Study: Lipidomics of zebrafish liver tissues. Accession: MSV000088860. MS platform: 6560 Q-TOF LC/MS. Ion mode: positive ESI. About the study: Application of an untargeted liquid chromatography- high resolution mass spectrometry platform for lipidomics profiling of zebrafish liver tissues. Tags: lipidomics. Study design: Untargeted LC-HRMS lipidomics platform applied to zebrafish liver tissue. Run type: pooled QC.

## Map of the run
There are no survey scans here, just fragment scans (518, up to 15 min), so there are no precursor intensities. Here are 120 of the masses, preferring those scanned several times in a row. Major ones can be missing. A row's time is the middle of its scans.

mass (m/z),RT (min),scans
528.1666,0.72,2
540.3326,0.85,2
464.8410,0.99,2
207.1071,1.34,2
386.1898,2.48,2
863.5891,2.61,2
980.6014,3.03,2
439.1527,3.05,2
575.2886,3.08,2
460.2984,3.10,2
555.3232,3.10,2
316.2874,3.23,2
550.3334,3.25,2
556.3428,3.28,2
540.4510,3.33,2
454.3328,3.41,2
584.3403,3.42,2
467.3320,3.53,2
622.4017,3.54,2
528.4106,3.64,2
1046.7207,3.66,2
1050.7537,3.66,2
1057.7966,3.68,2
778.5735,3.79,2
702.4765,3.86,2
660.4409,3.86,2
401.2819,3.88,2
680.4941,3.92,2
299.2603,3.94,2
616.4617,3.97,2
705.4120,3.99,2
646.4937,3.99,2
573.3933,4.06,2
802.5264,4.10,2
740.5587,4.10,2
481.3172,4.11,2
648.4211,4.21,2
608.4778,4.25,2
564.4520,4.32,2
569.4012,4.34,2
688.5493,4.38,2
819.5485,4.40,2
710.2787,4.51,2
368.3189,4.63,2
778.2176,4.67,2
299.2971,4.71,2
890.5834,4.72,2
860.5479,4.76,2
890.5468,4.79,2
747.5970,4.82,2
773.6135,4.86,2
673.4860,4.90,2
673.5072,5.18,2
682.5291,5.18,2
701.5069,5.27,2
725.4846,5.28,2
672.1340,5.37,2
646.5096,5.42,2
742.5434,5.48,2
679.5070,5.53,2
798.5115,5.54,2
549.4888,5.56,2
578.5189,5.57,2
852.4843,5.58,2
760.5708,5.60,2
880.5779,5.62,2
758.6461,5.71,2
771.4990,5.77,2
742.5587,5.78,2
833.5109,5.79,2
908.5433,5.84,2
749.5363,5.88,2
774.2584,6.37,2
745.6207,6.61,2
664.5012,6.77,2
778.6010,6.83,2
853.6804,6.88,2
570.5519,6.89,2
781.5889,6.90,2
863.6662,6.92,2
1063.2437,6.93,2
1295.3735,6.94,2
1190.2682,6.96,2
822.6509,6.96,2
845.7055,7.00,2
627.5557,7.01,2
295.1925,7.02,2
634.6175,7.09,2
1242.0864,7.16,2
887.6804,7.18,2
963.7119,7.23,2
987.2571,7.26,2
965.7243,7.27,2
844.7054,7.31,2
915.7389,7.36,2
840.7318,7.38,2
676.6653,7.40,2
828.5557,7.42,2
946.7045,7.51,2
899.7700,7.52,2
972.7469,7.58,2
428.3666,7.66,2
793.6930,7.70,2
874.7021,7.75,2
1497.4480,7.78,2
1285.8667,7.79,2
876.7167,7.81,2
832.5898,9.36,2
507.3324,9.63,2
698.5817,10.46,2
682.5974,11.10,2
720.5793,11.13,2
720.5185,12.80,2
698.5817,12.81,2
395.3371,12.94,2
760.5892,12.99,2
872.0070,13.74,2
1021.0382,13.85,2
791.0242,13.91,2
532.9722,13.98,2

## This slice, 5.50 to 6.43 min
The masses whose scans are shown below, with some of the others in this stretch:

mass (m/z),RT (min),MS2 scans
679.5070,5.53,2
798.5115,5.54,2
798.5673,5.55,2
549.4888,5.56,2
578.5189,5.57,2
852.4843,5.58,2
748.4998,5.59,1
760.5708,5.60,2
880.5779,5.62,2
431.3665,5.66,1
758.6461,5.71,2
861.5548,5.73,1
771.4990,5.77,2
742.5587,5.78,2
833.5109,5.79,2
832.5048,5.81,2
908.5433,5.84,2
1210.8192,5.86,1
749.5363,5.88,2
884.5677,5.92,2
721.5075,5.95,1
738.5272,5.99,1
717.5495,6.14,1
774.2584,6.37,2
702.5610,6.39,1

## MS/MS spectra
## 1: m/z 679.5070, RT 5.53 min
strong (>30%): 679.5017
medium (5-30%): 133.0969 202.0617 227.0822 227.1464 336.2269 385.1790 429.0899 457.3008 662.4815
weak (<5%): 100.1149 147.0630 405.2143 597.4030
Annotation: Best formula C35H68N4O7 as [M+Na]+; not identified further.
Peak formulas, by exact mass: 133.0969 C5H13N2O2+; 147.0630 C5H8N4Na+; 227.1464 C8H20N4NaO2+; 679.5017 C35H68N4NaO7+ (precursor)

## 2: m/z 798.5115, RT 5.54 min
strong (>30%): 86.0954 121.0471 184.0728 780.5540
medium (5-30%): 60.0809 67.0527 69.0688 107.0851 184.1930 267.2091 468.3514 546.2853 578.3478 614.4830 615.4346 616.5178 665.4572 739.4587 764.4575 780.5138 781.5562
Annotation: Level 3: PC 38:10 | C46H72NO8P | [M+H]+. Sum composition; the individual chains are not resolved.
Peak formulas, by exact mass: 60.0809 C3H10N+; 69.0688 C5H9+; 86.0954 C5H12N+; 107.0851 C8H11+; 184.0728 C5H15NO4P+; 739.4587 C43H66NO7P+•

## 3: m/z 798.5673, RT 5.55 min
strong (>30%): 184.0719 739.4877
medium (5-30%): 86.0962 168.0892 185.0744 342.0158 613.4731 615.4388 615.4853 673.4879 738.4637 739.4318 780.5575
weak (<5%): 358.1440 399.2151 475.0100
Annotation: Losses from the precursor: C3H9N to 739.4877. Low-mass fragments fit 86.0962 C5H12N+. No confident formula. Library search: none.

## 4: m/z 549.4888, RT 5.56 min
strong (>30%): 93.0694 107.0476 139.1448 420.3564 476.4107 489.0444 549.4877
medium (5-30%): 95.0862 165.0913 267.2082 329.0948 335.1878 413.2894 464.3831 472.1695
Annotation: Low-mass fragments fit 95.0862 C7H11+, 93.0694 C7H9+. No confident formula. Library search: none.

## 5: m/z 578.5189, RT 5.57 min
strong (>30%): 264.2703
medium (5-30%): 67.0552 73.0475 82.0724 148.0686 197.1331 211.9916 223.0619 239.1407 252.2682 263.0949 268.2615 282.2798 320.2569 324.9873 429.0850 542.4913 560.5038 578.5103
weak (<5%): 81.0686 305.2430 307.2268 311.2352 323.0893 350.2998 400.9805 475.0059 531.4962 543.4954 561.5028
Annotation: Composition C36H68NO4+; not identified further.

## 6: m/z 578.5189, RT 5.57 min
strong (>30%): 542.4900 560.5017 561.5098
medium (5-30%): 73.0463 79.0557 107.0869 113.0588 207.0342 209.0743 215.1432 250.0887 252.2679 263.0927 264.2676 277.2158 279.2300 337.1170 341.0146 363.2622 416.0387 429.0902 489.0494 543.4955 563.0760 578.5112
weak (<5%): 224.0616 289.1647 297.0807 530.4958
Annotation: C36H68NO4+; most likely C36H67NO4 as [M+H]+. No structure assigned. Estimated probability 0.81.
Peak formulas, by exact mass: 113.0588 C6H9O2+; 215.1432 C15H19O+; 252.2679 C17H34N+; 264.2676 C18H34N+; 277.2158 C18H29O2+; 279.2300 C18H31O2+; 530.4958 C35H64NO2+ loss of CH4O2; 542.4900 C36H64NO2+ loss of 2 H2O; 560.5017 C36H66NO3+ loss of H2O; 561.5098 C36H67NO3+•; 578.5112 C36H68NO4+ (precursor)

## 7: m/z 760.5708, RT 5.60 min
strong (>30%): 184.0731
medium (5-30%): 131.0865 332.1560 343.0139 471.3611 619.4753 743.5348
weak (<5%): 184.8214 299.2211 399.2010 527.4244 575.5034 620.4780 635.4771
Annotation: Losses from the precursor: NH3 to 743.5348. Low-mass fragments fit 131.0865 C10H11+. No confident formula. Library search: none.

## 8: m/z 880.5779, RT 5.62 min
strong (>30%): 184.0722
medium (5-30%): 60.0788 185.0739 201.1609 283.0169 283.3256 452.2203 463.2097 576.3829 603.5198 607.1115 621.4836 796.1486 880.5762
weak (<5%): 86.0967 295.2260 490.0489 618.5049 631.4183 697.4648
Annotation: Ion formula probably C48H83NO11P+. Estimated probability 0.74.
Peak formulas, by exact mass: 86.0967 C5H12N+; 184.0722 C5H15NO4P+; 295.2260 C18H31O3+; 603.5198 C35H71O7+; 880.5762 C48H83NO11P+ (precursor)

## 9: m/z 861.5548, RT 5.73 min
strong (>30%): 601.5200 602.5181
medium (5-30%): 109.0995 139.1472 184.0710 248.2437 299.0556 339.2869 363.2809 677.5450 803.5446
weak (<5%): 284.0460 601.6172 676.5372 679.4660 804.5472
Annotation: C45H82O13P+; most likely C45H81O13P as [M+H]+. No structure assigned. Estimated probability 0.79. Class: Glycerophospholipids.
Peak formulas, by exact mass: 139.1472 C10H19+; 299.0556 C16H11O6+; 339.2869 C21H39O3+; 601.5200 C39H69O4+; 677.5450 C38H78O7P+; 803.5446 C43H80O11P+ loss of C2H2O2

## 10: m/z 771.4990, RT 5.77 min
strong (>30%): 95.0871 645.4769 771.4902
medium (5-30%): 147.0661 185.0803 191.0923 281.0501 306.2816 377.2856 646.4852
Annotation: Ion formula probably C43H73NaO8P+. Another ion of the same compound would help confirm this. Estimated probability 0.72.
Peak formulas, by exact mass: 185.0803 C9H13O4+; 191.0923 C8H15O5+; 377.2856 C27H37O+; 771.4902 C43H73NaO8P+ (precursor)

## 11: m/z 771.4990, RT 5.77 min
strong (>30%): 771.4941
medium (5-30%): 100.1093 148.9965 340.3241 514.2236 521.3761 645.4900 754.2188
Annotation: Ion formula probably C43H73NaO8P+. Another ion of the same compound would help confirm this.

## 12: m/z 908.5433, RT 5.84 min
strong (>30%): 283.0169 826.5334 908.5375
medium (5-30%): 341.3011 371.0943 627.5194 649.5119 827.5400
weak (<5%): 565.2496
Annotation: Tentatively the lipid PI 38:5 (C47H81O13P, [M+Na]+). What was isolated is the M+1 isotope of that ion. Estimated probability 0.60.

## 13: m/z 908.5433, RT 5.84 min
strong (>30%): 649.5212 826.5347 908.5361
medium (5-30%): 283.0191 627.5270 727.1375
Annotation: Tentatively the lipid PI 38:5 (C47H81O13P, [M+Na]+). What was isolated is the M+1 isotope of that ion. Estimated probability 0.64.

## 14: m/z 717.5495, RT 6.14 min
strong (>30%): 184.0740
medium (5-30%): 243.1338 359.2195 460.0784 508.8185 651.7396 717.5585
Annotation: Ranked ion formulas (unconfirmed): C40H78O8P+, score 0.16. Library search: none.

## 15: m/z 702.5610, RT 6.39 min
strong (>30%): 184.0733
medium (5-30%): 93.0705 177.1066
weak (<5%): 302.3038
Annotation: Ion formula probably C38H77N3O6P+. Estimated probability 0.62.
Peak formulas, by exact mass: 93.0705 C7H9+; 184.0733 C5H15NO4P+

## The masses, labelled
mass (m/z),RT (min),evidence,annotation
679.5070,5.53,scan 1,probably C35H68N4O7 [M+Na]+
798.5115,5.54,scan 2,"PC 38:10, C46H72NO8P [M+H]+"
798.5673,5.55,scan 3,not assigned
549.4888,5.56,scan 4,not assigned
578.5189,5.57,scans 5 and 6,probably C36H67NO4 [M+H]+
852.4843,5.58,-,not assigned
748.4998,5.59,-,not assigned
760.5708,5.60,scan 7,not assigned
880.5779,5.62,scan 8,tentatively C48H83NO11P+
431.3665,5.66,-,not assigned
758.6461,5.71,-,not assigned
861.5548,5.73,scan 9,probably C45H81O13P [M+H]+
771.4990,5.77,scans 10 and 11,tentatively C43H73NaO8P+
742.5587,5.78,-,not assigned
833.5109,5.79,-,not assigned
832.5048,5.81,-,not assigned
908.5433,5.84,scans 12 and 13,perhaps an isotope peak of C47H81NaO13P+
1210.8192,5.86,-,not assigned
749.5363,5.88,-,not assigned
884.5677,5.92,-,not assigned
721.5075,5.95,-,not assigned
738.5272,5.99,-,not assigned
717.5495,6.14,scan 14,not assigned
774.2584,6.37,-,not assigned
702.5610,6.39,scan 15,tentatively C38H77N3O6P+